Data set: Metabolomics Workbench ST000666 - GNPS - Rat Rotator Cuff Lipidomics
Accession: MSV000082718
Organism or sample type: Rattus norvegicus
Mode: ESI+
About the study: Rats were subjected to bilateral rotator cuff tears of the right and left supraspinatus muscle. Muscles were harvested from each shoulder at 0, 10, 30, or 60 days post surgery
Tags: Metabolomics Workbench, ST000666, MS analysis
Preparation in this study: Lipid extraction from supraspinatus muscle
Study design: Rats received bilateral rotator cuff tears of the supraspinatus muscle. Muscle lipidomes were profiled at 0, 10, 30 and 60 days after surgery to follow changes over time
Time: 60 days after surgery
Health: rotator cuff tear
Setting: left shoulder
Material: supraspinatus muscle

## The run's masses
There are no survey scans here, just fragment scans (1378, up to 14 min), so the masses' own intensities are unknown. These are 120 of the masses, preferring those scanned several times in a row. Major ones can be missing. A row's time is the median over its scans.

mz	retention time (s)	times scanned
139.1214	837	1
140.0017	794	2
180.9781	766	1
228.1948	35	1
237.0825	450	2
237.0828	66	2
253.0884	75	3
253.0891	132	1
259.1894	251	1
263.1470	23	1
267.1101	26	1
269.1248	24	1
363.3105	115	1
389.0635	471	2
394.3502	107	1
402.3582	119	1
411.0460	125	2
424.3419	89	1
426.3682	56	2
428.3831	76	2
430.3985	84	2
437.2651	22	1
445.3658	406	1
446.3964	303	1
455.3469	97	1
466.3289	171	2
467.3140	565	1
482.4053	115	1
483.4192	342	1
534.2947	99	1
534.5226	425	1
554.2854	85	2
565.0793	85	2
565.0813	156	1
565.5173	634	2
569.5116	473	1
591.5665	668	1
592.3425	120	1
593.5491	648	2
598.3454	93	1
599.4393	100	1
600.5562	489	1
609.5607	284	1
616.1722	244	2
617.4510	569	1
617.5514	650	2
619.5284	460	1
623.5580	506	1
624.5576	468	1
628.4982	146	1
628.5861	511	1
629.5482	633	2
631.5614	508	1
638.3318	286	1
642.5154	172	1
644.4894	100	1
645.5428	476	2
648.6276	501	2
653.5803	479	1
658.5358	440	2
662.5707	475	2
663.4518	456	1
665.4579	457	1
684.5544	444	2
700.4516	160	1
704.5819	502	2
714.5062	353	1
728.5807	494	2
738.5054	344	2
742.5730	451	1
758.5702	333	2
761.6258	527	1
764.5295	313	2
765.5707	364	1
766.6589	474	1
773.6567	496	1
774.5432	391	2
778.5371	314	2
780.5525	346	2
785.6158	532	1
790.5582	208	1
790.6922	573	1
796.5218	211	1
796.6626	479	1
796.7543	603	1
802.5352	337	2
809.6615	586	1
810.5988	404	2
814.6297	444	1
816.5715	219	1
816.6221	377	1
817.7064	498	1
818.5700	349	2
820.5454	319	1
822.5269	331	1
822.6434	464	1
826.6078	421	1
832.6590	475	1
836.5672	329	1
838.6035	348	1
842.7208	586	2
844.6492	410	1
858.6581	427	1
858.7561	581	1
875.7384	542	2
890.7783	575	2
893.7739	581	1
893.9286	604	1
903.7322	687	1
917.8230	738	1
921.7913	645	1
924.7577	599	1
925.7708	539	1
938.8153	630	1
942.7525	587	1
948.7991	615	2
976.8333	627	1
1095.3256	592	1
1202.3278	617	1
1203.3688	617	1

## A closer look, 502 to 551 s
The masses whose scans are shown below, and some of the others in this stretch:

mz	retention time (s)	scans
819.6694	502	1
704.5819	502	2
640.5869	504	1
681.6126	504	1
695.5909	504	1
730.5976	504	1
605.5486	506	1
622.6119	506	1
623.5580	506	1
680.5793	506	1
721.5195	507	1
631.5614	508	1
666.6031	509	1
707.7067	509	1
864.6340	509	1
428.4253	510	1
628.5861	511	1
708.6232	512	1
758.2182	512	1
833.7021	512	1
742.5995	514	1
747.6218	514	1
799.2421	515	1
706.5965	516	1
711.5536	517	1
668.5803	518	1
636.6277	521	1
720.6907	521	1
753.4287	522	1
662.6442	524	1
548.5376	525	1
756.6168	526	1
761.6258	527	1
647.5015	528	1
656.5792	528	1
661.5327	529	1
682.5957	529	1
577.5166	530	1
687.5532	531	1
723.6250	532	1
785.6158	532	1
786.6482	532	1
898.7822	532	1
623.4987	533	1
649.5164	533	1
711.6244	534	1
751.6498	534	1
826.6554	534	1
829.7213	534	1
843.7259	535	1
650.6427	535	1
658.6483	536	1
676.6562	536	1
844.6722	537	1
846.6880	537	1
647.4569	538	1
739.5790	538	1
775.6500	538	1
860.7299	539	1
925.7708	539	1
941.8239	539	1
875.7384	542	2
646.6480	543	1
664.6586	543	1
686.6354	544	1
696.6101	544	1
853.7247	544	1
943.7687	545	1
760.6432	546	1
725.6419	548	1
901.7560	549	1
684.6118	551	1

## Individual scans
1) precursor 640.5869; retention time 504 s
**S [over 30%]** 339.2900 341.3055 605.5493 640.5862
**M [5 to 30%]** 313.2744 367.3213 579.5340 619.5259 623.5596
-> diacylglycerol; DG 18:0_18:1; C39H74O5; [M+NH4]+.
Annotated peaks: 313.2744 C19H37O3+ | 339.2900 C21H39O3+ | 341.3055 C21H41O3+ | 367.3213 C23H43O3+ | 579.5340 C37H71O4+ | 605.5493 C39H73O4+ | 623.5596 C39H75O5+ | 640.5862 precursor

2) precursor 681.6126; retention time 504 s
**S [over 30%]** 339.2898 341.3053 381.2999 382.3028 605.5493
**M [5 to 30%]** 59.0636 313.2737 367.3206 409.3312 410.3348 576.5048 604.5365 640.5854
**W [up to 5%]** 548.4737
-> Best ion formula, uncertain: C41H81N2O5+. Estimated probability 0.64.
Annotated peaks: 313.2737 C19H37O3+ | 339.2898 C21H39O3+ | 341.3053 C21H41O3+ | 367.3206 C23H43O3+ | 381.2999 C23H41O4+ | 409.3312 C25H45O4+ | 605.5493 C39H73O4+ | 640.5854 C39H78NO5+

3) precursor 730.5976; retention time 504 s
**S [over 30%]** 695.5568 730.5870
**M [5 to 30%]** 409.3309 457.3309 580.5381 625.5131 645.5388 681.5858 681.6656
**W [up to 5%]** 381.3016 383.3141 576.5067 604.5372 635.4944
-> Best ion formula, uncertain: C45H80NO6+. Estimated probability 0.52.
Annotated peaks: 381.3016 C23H41O4+ | 383.3141 C23H43O4+ | 409.3309 C25H45O4+ | 457.3309 C29H45O4+ | 695.5568 C45H75O5+

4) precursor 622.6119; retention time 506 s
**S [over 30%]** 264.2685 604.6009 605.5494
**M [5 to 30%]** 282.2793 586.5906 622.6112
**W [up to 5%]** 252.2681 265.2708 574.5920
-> Level 3: Cer 18:1;O2/22:0 | C40H79NO3 | [M+H]+.
Annotated peaks: 252.2681 C17H34N+ | 264.2685 C18H34N+ | 282.2793 C18H36NO+ | 586.5906 C40H76NO+ | 604.6009 C40H78NO2+ | 622.6112 precursor

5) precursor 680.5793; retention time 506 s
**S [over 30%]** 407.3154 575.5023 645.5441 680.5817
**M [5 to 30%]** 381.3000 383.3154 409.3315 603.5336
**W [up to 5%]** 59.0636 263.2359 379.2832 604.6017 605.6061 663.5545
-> Level 3: TG 38:2 | C41H74O6 | [M+NH4]+.
Annotated peaks: 263.2359 C18H31O+ | 379.2832 C23H39O4+ | 381.3000 C23H41O4+ | 383.3154 C23H43O4+ | 407.3154 C25H43O4+ | 409.3315 C25H45O4+ | 575.5023 C37H67O4+ | 603.5336 C39H71O4+ | 645.5441 C41H73O5+ | 663.5545 C41H75O6+ | 680.5817 precursor

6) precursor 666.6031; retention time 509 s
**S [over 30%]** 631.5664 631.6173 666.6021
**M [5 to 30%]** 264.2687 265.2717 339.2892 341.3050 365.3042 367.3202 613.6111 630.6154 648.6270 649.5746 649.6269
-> Composition C41H80NO5+; not identified further. Estimated probability 1.00. Likely class: Glycerolipids.
Annotated peaks: 264.2687 C18H34N+ | 339.2892 C21H39O3+ | 341.3050 C21H41O3+ | 365.3042 C23H41O3+ | 367.3202 C23H43O3+ | 631.5664 C41H75O4+ | 649.5746 C41H77O5+ | 666.6021 precursor

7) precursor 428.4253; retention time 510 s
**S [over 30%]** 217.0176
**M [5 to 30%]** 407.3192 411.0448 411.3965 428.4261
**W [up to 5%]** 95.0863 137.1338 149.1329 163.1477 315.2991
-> Composition C30H54N+; not identified further. This scan alone may not settle the call. Some main peaks are unassigned, so the spectrum may be mixed.

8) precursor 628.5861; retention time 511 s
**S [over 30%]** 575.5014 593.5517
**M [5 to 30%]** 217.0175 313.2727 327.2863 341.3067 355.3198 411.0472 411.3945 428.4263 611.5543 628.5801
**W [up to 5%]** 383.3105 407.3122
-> Lipid: DG 35:0 (C38H74O5, [M+NH4]+). Sum composition; the individual chains are not resolved.
Annotated peaks: 313.2727 C19H37O3+ | 341.3067 C21H41O3+ | 355.3198 C22H43O3+ | 593.5517 C38H73O4+

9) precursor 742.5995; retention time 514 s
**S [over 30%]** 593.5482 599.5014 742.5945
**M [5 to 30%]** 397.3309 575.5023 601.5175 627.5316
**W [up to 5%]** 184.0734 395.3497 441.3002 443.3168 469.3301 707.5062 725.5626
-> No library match. Formula candidates: C46H80NO6+, score 0.18.

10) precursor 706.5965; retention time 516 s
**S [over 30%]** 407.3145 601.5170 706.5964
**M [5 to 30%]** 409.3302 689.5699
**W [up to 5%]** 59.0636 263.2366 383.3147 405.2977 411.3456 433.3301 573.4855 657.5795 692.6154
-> C43H80NO6+; most likely C43H76O6 as [M+NH4]+. No structure assigned. Estimated probability 0.99.
Annotated peaks: 263.2366 C18H31O+ | 383.3147 C23H43O4+ | 405.2977 C25H41O4+ | 407.3145 C25H43O4+ | 409.3302 C25H45O4+ | 411.3456 C25H47O4+ | 433.3301 C27H45O4+ | 573.4855 C37H65O4+ | 601.5170 C39H69O4+ | 689.5699 C43H77O6+ | 706.5964 precursor

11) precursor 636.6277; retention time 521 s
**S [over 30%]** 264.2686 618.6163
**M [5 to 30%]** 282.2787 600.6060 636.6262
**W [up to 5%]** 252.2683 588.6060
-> The fragments point to ceramide: Cer 18:1;O2/23:0, C41H81NO3, [M+H]+.
Annotated peaks: 264.2686 C18H34N+ | 282.2787 C18H36NO+ | 600.6060 C41H78NO+ | 618.6163 C41H80NO2+ | 636.6262 precursor

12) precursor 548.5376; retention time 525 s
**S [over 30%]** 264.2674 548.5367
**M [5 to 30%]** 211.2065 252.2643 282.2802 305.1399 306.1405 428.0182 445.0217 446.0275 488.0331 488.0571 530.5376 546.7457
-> The fragments point to ceramide: Cer 18:1;O2/18:0, C36H71NO3, [M+H-H2O]+.
Annotated peaks: 211.2065 C14H27O+ | 264.2674 C18H34N+ | 282.2802 C18H36NO+ | 548.5367 precursor

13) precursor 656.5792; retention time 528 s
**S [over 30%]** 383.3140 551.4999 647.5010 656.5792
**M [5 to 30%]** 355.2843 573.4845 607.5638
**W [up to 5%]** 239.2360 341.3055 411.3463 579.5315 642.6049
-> Composition C39H78NO6+; not identified further.

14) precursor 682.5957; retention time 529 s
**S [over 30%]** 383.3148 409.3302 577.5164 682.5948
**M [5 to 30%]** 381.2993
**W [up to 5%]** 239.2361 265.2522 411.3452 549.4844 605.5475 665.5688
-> Lipid: TG 38:1 (C41H76O6, [M+NH4]+).
Annotated peaks: 381.2993 C23H41O4+ | 383.3148 C23H43O4+ | 409.3302 C25H45O4+ | 577.5164 C37H69O4+ | 605.5475 C39H73O4+ | 682.5948 precursor

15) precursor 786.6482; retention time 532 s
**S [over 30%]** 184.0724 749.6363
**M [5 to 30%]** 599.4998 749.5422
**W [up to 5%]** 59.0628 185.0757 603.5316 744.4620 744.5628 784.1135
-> Best ion formula, uncertain: C44H89N3O6P+. Estimated probability 0.70.

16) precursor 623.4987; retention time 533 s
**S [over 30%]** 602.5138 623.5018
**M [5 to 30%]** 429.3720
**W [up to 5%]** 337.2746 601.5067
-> Likely inorganic or metal-containing ion. Estimated probability 0.80.

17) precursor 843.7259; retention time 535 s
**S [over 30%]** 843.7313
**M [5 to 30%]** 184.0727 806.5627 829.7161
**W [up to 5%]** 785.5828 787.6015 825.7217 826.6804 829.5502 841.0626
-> [M+H]+ of SM 44:1;O2, C49H99N2O6P (rule-based lipid annotation).
Annotated peaks: 184.0727 C5H15NO4P+ | 829.7161 C48H98N2O6P+ | 843.7313 precursor

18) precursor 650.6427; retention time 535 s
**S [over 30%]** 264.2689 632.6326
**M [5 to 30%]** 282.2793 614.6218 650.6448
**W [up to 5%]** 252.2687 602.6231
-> [M+H]+ of Cer 18:1;O2/24:0, C42H83NO3 (rule-based lipid annotation).
Annotated peaks: 264.2689 C18H34N+ | 282.2793 C18H36NO+ | 614.6218 C42H80NO+ | 632.6326 C42H82NO2+ | 650.6448 precursor

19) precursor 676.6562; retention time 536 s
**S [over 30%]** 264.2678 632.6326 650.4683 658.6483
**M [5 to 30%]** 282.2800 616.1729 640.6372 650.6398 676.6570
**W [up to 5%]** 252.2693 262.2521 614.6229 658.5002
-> The fragments point to ceramide: Cer 18:1;O2/26:1, C44H85NO3, [M+H]+.
Annotated peaks: 264.2678 C18H34N+ | 282.2800 C18H36NO+ | 632.6326 C42H82NO2+ | 640.6372 C44H82NO+ | 658.6483 C44H84NO2+ | 676.6570 precursor

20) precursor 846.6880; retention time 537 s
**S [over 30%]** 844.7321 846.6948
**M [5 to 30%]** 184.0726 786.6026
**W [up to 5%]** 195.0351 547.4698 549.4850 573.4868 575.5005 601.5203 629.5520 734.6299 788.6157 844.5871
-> Fragments are those of a phosphatidylcholine. Mass fits PC 40:0, C48H96NO8P, as [M+H]+.
Annotated peaks: 184.0726 C5H15NO4P+ | 549.4850 C35H65O4+ | 788.6157 C44H87NO8P+ | 846.6948 precursor

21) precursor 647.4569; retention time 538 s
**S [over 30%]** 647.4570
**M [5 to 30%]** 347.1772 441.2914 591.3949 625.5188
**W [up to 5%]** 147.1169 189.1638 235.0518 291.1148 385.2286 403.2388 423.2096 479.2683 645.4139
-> C42H64O3P+; most likely C42H63O3P as [M+H]+. No structure assigned. Estimated probability 0.92.
Annotated peaks: 147.1169 C11H15+ | 189.1638 C14H21+ | 235.0518 C12H12O3P+ | 291.1148 C16H20O3P+ | 347.1772 C20H28O3P+ | 403.2388 C24H36O3P+ | 423.2096 C26H32O3P+ | 479.2683 C30H40O3P+ | 591.3949 C38H56O3P+ | 647.4570 precursor
Ranked candidates for C42H63O3P [M+H]+: 0.40 Irgafos 168, CC(C)(C)c1ccc(OP(Oc2ccc(C(C)(C)C)cc2C(C)(C)C)Oc2ccc(C(C)(C)C)cc2C(C)(C)C)c(C(C)(C)C)c1 | 0.03 tris(3,5-ditert-butylphenyl) phosphite, CC(C)(C)c1cc(OP(Oc2cc(C(C)(C)C)cc(C(C)(C)C)c2)Oc2cc(C(C)(C)C)cc(C(C)(C)C)c2)cc(C(C)(C)C)c1 | 0.57 something else

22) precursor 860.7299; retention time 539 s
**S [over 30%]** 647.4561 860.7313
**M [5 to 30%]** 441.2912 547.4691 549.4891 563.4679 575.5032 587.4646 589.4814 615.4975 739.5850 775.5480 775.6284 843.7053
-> Best ion formula, uncertain: C53H98NO7+. This scan alone may not settle the call.

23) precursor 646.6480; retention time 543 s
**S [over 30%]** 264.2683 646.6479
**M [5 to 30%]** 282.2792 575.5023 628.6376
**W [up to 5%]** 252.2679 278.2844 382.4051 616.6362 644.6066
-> Composition C43H84NO2+; not identified further. Estimated probability 0.93.
Annotated peaks: 252.2679 C17H34N+ | 264.2683 C18H34N+ | 278.2844 C19H36N+ | 282.2792 C18H36NO+ | 616.6362 C42H82NO+ | 628.6376 C43H82NO+ | 646.6479 precursor

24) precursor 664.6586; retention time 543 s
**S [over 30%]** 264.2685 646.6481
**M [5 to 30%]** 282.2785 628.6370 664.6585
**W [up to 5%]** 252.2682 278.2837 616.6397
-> The fragments point to ceramide: Cer 18:1;O2/25:0, C43H85NO3, [M+H]+. Double-bond positions are not determined.
Annotated peaks: 264.2685 C18H34N+ | 282.2785 C18H36NO+ | 628.6370 C43H82NO+ | 646.6481 C43H84NO2+ | 664.6585 precursor

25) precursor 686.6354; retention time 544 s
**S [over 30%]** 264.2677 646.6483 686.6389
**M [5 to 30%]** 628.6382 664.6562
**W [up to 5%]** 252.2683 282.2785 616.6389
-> Comes out with scan 24, and together they fit one molecule, C43H85NO3, as [M+H]+ there and [M+Na]+ here. Likely the lipid Cer 43:1;O2 (C43H85NO3, [M+Na]+). Another ion of the same compound would help confirm this. Estimated probability 0.72.
Annotated peaks: 282.2785 C18H36NO+ | 686.6389 precursor

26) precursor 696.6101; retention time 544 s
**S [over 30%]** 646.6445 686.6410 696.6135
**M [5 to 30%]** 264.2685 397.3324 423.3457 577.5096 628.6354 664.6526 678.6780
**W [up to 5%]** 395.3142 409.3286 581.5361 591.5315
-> Composition C42H82NO6+; not identified further. This scan alone may not settle the call. Some main peaks are unassigned, so the spectrum may be mixed.

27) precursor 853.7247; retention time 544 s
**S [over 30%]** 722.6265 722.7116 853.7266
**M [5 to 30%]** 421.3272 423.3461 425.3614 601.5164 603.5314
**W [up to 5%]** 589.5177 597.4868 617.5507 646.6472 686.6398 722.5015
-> Best ion formula, uncertain: C55H97O6+. This scan alone may not settle the call.

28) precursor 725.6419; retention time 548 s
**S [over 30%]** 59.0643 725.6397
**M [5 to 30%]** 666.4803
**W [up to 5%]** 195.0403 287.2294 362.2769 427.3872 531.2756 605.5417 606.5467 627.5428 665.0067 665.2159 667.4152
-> Best ion formula, uncertain: C43H85N2O6+. Another ion of the same compound would help confirm this.

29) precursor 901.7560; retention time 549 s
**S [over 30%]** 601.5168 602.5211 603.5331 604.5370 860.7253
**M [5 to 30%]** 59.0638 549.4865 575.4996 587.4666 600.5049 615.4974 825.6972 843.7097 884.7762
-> Best ion formula, uncertain: C55H101N2O7+. Another ion of the same compound would help confirm this. Estimated probability 0.71.
Annotated peaks: 575.4996 C32H67N2O6+ | 825.6972 C53H93O6+ | 843.7097 C53H95O7+ | 860.7253 C52H96N2O7+•

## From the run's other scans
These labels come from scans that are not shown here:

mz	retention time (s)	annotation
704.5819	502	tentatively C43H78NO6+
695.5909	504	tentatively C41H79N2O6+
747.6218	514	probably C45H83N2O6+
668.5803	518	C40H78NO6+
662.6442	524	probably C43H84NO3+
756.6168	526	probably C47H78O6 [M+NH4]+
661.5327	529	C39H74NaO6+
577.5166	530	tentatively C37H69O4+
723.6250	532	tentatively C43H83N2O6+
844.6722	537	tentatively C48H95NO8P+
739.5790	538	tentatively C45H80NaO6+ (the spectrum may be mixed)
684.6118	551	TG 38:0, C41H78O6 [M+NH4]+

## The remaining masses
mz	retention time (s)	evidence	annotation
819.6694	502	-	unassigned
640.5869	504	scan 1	DG 18:0_18:1, C39H74O5 [M+NH4]+
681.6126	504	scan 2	tentatively C41H81N2O5+
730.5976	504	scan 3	tentatively C45H80NO6+
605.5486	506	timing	probably [M+H-H2O]+ of the molecule that gives 640.5869 (DG 18:0_18:1)
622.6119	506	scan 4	Cer 18:1;O2/22:0, C40H79NO3 [M+H]+
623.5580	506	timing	probably [M+H]+ of the molecule that gives 640.5869 (DG 18:0_18:1)
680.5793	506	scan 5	TG 38:2, C41H74O6 [M+NH4]+
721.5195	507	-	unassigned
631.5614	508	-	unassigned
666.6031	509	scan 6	C41H80NO5+
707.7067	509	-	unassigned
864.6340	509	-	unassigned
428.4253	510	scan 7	probably C30H54N+ (the spectrum may be mixed)
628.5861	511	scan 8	DG 35:0, C38H74O5 [M+NH4]+
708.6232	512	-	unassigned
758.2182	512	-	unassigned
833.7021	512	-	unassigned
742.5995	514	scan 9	unassigned
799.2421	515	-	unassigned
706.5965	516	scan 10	probably C43H76O6 [M+NH4]+
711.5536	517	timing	probably [M+Na]+ of the molecule that gives 706.5965 (C43H76O6)
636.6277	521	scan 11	Cer 18:1;O2/23:0, C41H81NO3 [M+H]+
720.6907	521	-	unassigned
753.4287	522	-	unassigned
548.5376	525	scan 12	Cer 18:1;O2/18:0, C36H71NO3 [M+H-H2O]+
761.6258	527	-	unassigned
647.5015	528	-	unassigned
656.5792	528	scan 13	probably C39H78NO6+
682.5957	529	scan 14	TG 38:1, C41H76O6 [M+NH4]+
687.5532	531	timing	probably [M+Na]+ of the molecule that gives 682.5957 (TG 38:1)
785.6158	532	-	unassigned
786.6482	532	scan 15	tentatively C44H89N3O6P+
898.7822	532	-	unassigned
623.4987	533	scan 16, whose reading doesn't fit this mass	unassigned
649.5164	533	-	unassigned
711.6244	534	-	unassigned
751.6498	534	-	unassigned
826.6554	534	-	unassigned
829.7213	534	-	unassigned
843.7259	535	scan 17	SM 44:1;O2, C49H99N2O6P [M+H]+
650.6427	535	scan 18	Cer 18:1;O2/24:0, C42H83NO3 [M+H]+
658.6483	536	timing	probably [M+H-H2O]+ of the molecule that gives 676.6562 (Cer 18:1;O2/26:1)
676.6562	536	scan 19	Cer 18:1;O2/26:1, C44H85NO3 [M+H]+
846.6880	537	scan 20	PC 40:0, C48H96NO8P [M+H]+
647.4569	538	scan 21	probably C42H63O3P [M+H]+
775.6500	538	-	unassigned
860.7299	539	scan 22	tentatively C53H98NO7+
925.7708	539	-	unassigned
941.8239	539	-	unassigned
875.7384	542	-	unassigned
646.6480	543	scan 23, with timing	probably [M+H-H2O]+ of the molecule that gives 664.6586 (Cer 18:1;O2/25:0)
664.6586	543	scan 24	Cer 18:1;O2/25:0, C43H85NO3 [M+H]+
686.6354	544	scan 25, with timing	probably [M+Na]+ of the molecule that gives 664.6586 (Cer 18:1;O2/25:0)
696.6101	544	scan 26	probably C42H82NO6+ (the spectrum may be mixed)
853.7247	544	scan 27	tentatively C55H97O6+
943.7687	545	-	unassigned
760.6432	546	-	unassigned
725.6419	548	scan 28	tentatively C43H85N2O6+
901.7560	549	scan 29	tentatively C55H101N2O7+

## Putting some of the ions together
- At 504 s, 3 masses probably come from one molecule, DG 18:0_18:1 (C39H74O5): 640.5869 [M+NH4]+, 623.5580 [M+H]+ and 605.5486 [M+H-H2O]+.
- At 516 s, 2 masses probably come from one molecule, C43H76O6: 706.5965 [M+NH4]+ and 711.5536 [M+Na]+.
- At 529 s, 2 masses probably come from one molecule, TG 38:1 (C41H76O6): 682.5957 [M+NH4]+ and 687.5532 [M+Na]+.
- At 536 s, 2 masses probably come from one molecule, Cer 18:1;O2/26:1 (C44H85NO3): 676.6562 [M+H]+ and 658.6483 [M+H-H2O]+.
- At 543 s, 3 masses probably come from one molecule, Cer 18:1;O2/25:0 (C43H85NO3): 664.6586 [M+H]+, 686.6354 [M+Na]+ and 646.6480 [M+H-H2O]+.